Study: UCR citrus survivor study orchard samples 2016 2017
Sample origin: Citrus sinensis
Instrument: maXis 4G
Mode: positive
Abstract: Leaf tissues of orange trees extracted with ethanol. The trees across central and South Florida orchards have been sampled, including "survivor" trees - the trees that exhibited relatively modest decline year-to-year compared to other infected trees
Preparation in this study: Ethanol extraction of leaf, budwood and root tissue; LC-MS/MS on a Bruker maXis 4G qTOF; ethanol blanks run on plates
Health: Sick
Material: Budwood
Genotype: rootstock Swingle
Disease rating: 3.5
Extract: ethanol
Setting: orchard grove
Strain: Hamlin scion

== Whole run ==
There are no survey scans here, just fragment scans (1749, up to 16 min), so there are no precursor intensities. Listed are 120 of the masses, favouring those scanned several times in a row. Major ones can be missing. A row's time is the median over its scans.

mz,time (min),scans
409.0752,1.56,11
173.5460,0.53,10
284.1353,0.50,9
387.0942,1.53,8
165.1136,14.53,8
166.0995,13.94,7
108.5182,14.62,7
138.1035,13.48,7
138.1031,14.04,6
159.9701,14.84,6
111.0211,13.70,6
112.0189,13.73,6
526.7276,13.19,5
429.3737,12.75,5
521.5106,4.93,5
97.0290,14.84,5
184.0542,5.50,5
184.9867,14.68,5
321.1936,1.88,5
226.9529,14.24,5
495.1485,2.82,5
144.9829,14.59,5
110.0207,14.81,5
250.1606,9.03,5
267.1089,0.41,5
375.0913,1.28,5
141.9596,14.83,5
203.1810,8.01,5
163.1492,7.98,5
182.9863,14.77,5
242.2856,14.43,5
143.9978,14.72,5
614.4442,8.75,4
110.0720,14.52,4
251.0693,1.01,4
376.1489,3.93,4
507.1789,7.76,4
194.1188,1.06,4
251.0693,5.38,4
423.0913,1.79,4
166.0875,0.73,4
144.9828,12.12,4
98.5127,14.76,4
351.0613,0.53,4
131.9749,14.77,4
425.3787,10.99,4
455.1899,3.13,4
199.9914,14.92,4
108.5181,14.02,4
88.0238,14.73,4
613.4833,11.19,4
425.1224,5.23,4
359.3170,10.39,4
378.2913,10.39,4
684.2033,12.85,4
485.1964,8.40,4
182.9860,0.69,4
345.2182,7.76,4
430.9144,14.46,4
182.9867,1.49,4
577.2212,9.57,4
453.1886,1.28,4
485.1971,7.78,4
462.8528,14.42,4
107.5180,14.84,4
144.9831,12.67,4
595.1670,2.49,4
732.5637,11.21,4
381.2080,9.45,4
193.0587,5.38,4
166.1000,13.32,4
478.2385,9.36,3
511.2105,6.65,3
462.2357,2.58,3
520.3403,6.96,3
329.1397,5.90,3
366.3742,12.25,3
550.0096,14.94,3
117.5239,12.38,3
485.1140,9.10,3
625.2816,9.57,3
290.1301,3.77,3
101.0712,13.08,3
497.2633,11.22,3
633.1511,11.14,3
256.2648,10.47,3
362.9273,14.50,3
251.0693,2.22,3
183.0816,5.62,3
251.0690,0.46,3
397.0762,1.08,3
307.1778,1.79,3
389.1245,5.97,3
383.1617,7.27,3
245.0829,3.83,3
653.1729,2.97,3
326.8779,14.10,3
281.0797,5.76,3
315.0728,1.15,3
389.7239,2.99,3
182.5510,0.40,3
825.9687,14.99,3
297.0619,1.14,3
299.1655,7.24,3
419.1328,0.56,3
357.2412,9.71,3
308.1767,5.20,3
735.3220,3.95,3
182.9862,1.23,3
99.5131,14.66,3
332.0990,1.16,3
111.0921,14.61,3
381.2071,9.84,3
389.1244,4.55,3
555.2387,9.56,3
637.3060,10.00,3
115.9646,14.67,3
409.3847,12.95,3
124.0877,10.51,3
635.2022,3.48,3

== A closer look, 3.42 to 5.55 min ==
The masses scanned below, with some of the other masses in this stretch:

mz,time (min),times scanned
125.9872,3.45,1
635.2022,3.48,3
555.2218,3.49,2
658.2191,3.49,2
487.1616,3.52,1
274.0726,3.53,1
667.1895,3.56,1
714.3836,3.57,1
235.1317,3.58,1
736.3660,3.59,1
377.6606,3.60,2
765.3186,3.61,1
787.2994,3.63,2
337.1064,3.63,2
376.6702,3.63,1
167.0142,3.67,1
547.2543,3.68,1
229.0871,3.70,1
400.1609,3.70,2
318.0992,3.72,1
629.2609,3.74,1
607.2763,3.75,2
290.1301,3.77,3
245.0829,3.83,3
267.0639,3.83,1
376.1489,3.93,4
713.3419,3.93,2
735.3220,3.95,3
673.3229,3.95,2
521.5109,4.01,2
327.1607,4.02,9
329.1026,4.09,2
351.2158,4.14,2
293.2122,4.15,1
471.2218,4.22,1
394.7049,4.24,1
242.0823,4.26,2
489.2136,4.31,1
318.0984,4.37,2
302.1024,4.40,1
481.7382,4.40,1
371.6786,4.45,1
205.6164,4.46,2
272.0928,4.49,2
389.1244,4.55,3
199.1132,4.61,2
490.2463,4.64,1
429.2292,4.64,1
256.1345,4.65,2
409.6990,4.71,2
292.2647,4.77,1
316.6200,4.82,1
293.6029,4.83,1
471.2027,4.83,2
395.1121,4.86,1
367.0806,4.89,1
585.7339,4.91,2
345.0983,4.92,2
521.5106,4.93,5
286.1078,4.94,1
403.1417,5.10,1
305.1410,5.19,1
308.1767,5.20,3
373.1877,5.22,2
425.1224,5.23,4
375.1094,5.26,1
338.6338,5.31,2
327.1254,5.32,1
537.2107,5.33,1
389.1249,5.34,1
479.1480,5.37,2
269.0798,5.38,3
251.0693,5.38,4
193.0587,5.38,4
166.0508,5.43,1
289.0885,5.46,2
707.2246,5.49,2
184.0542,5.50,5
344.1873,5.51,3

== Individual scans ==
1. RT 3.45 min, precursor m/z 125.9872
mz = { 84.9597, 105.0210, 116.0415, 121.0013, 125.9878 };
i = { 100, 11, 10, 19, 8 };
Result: Ion formula probably C3H6Cl2N+. Estimated probability 0.55.

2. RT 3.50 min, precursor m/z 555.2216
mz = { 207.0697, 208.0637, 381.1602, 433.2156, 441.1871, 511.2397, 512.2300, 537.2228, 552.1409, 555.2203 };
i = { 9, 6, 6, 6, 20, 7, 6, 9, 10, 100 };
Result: Ion formula probably C28H36NaO10+. A better scan would help confirm this.

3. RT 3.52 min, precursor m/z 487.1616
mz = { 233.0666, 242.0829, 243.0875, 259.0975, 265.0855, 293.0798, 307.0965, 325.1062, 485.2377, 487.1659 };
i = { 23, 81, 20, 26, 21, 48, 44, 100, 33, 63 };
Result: Mass differences fit C6H10O5 to 325.1062, C6H12O6 to 307.0965.

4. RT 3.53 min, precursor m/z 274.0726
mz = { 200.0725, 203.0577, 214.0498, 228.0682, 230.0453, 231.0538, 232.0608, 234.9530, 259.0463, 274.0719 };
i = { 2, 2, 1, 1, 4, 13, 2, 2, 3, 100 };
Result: Ion C14H12NO5+, likely [M+H]+ of C14H11NO5; structure open. Estimated probability 0.96.

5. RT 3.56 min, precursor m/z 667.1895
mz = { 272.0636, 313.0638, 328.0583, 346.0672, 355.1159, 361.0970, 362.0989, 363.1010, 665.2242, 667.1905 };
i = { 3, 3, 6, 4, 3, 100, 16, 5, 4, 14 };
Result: Ion C30H35O17+, likely [M+H]+ of C30H34O17; structure open. Estimated probability 0.93.
Chance of each structure for C30H34O17 [M+H]+: COc1cc(-c2cc(=O)c3c(O)c(OC)c(OC4OC(COC(=O)CC(C)(O)CC(=O)O)C(O)C(O)C4O)c(OC)c3o2)ccc1O, p=13%; COc1cc(-c2cc(=O)c3c(O)c(OC)c(O)c(OC)c3o2)ccc1OC1OC(COC(=O)CC(C)(O)CC(=O)O)C(O)C(O)C1O, p=9%; COc1cc(-c2cc(=O)c3c(O)c(OC)c(OC4OC(COC(=O)CC(C)(O)CC(=O)O)C(O)C(O)C4O)cc3o2)cc(OC)c1O (in silico), p=7%; other, p=71%

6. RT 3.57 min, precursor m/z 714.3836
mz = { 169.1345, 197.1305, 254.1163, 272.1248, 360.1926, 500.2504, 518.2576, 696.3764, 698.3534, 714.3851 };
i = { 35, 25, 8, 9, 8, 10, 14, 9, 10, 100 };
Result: Mass differences fit H2O to 696.3764. Ion C35H52N7O9+, likely [M+H]+ of C35H51N7O9; structure open. Estimated probability 0.87. Class: Carboxylic acids and derivatives. A better scan would help confirm this.
Chance of each structure for C35H51N7O9 [M+H]+: CC(C)C1NC(=O)C2CCCN2C(=O)C(C(C)C)NC(=O)C2CCCN2C(=O)C(C(C)O)NC(=O)CNC(=O)C(Cc2ccc(O)cc2)NC1=O (in silico), p=17%; other, p=83%

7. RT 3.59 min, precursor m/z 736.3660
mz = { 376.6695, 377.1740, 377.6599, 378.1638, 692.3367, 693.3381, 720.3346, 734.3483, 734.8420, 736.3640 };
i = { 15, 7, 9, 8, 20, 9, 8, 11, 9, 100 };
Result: Appears at about the same time as scan 6, and the two masses fit one molecule, C35H51N7O9, as [M+H]+ there and [M+Na]+ here. That would make the ion C35H51N7NaO9+.

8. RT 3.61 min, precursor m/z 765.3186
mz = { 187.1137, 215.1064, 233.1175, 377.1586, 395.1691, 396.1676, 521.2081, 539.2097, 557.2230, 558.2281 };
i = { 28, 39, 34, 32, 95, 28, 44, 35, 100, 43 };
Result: Ion formula probably C34H53O19+. A better scan would help confirm this. Estimated probability 0.77.

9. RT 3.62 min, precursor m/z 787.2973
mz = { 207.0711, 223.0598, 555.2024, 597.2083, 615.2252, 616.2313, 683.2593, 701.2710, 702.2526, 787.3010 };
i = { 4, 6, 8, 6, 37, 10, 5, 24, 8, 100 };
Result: Ion formula probably C34H52NaO19+. Another ion of the same compound would help confirm this. Estimated probability 0.77.

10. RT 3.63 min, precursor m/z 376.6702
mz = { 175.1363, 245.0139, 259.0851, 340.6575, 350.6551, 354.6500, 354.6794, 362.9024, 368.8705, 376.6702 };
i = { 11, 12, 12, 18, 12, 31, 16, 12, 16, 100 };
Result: Reads as inorganic or metal-containing ion. A better scan would help confirm this. Estimated probability 0.61.

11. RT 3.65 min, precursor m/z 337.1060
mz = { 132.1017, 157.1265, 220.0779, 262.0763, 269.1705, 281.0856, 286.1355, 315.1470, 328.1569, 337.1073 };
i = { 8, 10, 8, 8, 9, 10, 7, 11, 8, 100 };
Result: Composition C18H18NaO5+; not identified further. Another ion of the same compound would help confirm this.

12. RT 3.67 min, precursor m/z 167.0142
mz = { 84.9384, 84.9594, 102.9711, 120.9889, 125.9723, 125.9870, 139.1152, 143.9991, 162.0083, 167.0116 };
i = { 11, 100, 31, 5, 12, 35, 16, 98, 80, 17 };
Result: Probably not a sample metabolite as such: manganese adduct ion, MnC6H10NO+. Estimated probability 0.63.

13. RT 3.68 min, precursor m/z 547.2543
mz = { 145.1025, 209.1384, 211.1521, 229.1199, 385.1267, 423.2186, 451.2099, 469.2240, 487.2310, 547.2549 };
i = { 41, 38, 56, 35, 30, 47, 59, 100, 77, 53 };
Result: Mass differences fit C2H4O2 to 487.2310. Ion formula probably C29H39O10+. Estimated probability 0.63.

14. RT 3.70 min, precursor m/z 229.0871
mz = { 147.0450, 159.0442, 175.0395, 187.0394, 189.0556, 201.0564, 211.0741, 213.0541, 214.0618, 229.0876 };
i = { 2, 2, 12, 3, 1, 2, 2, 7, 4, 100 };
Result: Ion C14H13O3+, likely [M+H]+ of C14H12O3; structure open. Estimated probability 0.94.
Chance of each structure for C14H12O3 [M+H]+: Seselin, CC1(C)C=Cc2c(ccc3ccc(=O)oc23)O1, p=19%; Xanthyletin, CC1(C)C=Cc2cc3ccc(=O)oc3cc2O1, p=11%; other, p=70%

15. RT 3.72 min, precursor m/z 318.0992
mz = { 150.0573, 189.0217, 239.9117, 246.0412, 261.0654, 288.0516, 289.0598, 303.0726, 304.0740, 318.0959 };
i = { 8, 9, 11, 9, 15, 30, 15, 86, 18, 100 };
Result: Ion formula probably C16H16NO6+. A better scan would help confirm this. Estimated probability 0.81.

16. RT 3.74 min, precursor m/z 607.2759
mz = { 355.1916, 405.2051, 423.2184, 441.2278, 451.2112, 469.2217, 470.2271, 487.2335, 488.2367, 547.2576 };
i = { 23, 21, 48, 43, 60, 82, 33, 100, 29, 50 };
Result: Ion C31H43O12+, likely [M+H]+ of C31H42O12; structure open. Estimated probability 0.96.

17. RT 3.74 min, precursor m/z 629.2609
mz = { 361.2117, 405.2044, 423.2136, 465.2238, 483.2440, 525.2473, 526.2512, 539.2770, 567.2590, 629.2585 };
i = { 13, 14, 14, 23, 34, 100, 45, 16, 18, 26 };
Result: Comes out with scan 16, and together they fit one molecule, C31H42O12, as [M+H]+ there and [M+Na]+ here. That would make the ion C31H42NaO12+.

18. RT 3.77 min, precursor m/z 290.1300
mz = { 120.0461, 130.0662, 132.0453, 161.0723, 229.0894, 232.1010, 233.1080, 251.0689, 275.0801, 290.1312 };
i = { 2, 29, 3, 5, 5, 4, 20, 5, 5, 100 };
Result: Ion C18H16N3O+, likely [M+H]+ of C18H15N3O; structure open. A better scan would help confirm this. Estimated probability 0.76.
Chance of each structure for C18H15N3O [M+H]+: 2-(1H-indol-3-ylmethyl)-3-methyl-2,7-naphthyridin-1-one, Cc1cc2ccncc2c(=O)n1Cc1c[nH]c2ccccc12, p=15%; other, p=85%

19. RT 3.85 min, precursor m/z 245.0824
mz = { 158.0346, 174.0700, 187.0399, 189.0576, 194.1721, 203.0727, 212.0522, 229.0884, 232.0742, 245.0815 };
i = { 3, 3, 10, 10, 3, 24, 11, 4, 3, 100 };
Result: Mass differences fit C2H2O to 203.0727. Composition C14H13O4+; not identified further. A better scan would help confirm this.

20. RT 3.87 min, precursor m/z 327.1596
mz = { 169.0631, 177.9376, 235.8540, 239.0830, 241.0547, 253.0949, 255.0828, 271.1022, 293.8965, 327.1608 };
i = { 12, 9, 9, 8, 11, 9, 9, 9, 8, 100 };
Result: Ion formula probably C20H23O4+.

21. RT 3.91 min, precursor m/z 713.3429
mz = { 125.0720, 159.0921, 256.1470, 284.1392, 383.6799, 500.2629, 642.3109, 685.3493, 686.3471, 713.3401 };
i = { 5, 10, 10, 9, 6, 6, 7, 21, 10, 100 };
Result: Ion C37H45N8O7+, likely [M+H]+ of C37H44N8O7; structure open. Estimated probability 0.95.
Chance of each structure for C37H44N8O7 [M+H]+: CC1NC(=O)CNC(=O)CNC(=O)C(Cc2ccccc2)NC(=O)C(Cc2c[nH]c3ccccc23)NC(=O)C2CCCN2C(=O)C2CCCN2C1=O (in silico), p=21%; other, p=79%

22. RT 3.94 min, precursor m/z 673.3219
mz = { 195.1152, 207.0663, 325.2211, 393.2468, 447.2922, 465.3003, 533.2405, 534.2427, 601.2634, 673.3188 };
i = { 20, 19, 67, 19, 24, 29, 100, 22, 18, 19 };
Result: Unassigned.

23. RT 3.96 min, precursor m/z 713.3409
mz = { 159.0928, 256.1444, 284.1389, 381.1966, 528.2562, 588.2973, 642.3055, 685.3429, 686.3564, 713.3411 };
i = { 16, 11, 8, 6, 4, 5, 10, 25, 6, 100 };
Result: Mass differences fit CO to 685.3429. Ion C37H45N8O7+, likely [M+H]+ of C37H44N8O7; structure open. A better scan would help confirm this. Estimated probability 0.89.
Chance of each structure for C37H44N8O7 [M+H]+: CC1NC(=O)CNC(=O)CNC(=O)C(Cc2ccccc2)NC(=O)C(Cc2c[nH]c3ccccc23)NC(=O)C2CCCN2C(=O)C2CCCN2C1=O (in silico), p=17%; other, p=83%

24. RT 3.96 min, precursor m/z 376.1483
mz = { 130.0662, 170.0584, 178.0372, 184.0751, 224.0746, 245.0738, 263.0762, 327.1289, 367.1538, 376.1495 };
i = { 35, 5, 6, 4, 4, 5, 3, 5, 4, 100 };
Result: Ion C18H22N3O6+, likely [M+H]+ of C18H21N3O6; structure open. A better scan would help confirm this. Estimated probability 0.76.
Chance of each structure for C18H21N3O6 [M+H]+: CC(NC(=O)CCC(NC(=O)Cc1c[nH]c2ccccc12)C(=O)O)C(=O)O (in silico), p=8%; CCOC(=O)C(NC(=O)C(Cc1c[nH]c2ccccc12)=NO)C(=O)OCC, p=3%; other, p=89%

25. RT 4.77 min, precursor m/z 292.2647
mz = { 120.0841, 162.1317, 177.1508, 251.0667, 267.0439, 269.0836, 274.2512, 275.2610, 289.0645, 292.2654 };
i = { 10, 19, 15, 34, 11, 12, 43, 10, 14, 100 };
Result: Ion formula probably C19H34NO+.

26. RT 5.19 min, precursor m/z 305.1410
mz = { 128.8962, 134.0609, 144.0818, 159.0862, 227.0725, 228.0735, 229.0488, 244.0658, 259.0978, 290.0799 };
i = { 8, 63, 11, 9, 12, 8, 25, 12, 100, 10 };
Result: Mass differences fit C2H6O to 259.0978. Ion formula probably C17H21O5+. A better scan would help confirm this.

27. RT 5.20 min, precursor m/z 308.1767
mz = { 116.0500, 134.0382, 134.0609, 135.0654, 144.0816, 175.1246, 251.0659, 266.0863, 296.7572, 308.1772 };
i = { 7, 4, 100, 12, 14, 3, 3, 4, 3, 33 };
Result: Ion C19H22N3O+, likely [M+H]+ of C19H21N3O; structure open. A better scan would help confirm this. Estimated probability 0.77.
Chance of each structure for C19H21N3O [M+H]+: Evodiamide, CNc1ccccc1C(=O)N(C)CCc1c[nH]c2ccccc12, p=11%; other, p=89%

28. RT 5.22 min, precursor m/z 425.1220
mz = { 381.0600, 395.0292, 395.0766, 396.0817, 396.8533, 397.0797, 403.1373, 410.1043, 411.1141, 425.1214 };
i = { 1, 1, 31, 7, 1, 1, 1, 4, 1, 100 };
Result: Ion C21H22NaO8+, likely [M+Na]+ of C21H22O8; structure open. A better scan would help confirm this. Estimated probability 0.84.

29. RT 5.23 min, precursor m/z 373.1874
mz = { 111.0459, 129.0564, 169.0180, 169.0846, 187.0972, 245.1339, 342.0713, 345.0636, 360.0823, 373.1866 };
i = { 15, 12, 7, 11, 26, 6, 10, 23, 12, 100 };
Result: Composition C18H29O8+; not identified further. A better scan would help confirm this.

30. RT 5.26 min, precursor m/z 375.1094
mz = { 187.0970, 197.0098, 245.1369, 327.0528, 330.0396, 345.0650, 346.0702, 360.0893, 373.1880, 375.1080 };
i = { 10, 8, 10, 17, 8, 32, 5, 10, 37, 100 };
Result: Composition C19H19O8+; not identified further. A better scan would help confirm this.

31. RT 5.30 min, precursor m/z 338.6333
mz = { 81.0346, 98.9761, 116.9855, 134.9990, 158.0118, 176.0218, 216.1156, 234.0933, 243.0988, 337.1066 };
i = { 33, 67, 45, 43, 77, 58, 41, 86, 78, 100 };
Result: Small ions: 81.0346 C5H5O+.

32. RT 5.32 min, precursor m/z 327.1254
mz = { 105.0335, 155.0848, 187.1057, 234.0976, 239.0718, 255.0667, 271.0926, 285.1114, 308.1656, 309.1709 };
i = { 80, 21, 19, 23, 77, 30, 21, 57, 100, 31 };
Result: Ion formula probably C19H19O5+. A better scan would help confirm this.

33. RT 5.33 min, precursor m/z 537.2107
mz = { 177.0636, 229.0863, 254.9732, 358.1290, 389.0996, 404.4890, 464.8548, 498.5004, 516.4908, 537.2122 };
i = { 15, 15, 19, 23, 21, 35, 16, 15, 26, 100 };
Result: Composition C30H33O9+; not identified further. A better scan would help confirm this. Some main peaks are unassigned, so the spectrum may be mixed.

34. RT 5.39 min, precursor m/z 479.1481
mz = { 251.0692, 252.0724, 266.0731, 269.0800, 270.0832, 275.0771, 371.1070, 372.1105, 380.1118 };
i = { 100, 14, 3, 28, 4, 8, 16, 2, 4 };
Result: Composition C28H24NaO6+; not identified further. Estimated probability 0.99. Class: Coumarins and derivatives.

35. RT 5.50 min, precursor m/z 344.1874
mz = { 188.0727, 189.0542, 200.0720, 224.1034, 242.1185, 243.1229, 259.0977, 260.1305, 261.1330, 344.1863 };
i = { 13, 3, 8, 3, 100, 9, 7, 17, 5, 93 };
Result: Composition C20H26NO4+; not identified further. Estimated probability 1.00. Class: Quinolines and derivatives.

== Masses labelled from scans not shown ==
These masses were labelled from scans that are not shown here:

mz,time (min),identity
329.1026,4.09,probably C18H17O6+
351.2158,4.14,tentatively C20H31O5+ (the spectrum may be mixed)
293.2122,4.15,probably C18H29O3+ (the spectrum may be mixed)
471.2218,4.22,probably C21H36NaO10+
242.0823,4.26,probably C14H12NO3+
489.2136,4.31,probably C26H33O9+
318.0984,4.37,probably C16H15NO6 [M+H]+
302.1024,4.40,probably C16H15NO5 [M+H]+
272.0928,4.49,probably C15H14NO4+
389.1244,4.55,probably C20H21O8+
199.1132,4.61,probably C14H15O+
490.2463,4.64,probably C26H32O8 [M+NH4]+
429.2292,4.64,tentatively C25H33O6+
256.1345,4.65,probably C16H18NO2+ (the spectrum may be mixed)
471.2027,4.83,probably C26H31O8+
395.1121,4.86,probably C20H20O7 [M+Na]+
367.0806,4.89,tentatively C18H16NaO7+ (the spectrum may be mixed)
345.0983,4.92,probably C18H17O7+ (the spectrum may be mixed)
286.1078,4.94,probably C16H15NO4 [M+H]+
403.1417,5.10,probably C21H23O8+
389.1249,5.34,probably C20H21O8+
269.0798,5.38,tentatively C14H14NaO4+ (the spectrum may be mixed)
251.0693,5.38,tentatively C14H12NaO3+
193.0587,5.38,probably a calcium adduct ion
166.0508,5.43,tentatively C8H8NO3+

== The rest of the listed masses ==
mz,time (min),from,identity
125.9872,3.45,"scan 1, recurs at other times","tentatively C3H6Cl2N+ (perhaps background, or a peak's tail)"
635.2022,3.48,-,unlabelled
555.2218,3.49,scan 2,tentatively C28H36NaO10+
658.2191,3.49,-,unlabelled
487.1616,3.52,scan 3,unlabelled
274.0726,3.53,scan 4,probably C14H11NO5 [M+H]+
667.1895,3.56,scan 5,probably C30H34O17 [M+H]+
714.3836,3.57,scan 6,probably C35H51N7O9 [M+H]+
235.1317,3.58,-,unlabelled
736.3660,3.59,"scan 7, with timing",probably [M+Na]+ of the molecule that gives 714.3836 (C35H51N7O9)
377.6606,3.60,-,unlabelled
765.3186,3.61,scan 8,tentatively C34H53O19+
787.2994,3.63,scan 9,tentatively C34H52NaO19+
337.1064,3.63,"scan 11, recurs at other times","probably C18H18NaO5+ (perhaps background, or a peak's tail)"
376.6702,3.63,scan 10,probably an inorganic or metal-containing ion
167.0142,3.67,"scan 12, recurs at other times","probably a manganese adduct ion (perhaps background, or a peak's tail)"
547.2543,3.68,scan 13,tentatively C29H39O10+
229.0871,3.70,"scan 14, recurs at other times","probably C14H12O3 [M+H]+ (perhaps background, or a peak's tail)"
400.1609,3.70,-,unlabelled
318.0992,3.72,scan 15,tentatively C16H16NO6+
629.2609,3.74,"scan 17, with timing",probably [M+Na]+ of the molecule that gives 607.2763 (C31H42O12)
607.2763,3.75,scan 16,probably C31H42O12 [M+H]+
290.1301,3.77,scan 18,probably C18H15N3O [M+H]+
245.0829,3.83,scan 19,probably C14H13O4+
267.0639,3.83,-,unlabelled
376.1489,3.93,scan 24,probably C18H21N3O6 [M+H]+
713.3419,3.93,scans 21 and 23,probably C37H44N8O7 [M+H]+
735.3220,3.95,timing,probably [M+Na]+ of the molecule that gives 713.3419 (C37H44N8O7)
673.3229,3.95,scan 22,unlabelled
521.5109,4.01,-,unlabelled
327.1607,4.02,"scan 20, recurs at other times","tentatively C20H23O4+ (perhaps background, or a peak's tail)"
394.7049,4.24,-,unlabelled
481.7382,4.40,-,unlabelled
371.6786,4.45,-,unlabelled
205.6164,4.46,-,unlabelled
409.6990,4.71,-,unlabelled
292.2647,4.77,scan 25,tentatively C19H34NO+
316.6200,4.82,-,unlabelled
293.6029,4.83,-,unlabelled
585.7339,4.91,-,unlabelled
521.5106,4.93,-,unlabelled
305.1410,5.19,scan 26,tentatively C17H21O5+
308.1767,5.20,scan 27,probably C19H21N3O [M+H]+
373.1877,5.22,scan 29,probably C18H29O8+
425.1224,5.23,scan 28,probably C21H22O8 [M+Na]+
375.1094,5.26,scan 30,probably C19H19O8+
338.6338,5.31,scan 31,unlabelled
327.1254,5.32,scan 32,tentatively C19H19O5+
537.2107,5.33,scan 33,probably C30H33O9+ (the spectrum may be mixed)
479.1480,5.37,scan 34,C28H24NaO6+
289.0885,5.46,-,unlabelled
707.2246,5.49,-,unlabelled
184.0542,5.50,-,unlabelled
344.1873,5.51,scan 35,C20H26NO4+

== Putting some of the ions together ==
- At 3.57 min, 2 masses probably come from one molecule, C35H51N7O9: 714.3836 [M+H]+ and 736.3660 [M+Na]+.
- At 3.75 min, 2 masses probably come from one molecule, C31H42O12: 607.2763 [M+H]+ and 629.2609 [M+Na]+.
- At 3.93 min, 2 masses probably come from one molecule, C37H44N8O7: 713.3419 [M+H]+ and 735.3220 [M+Na]+.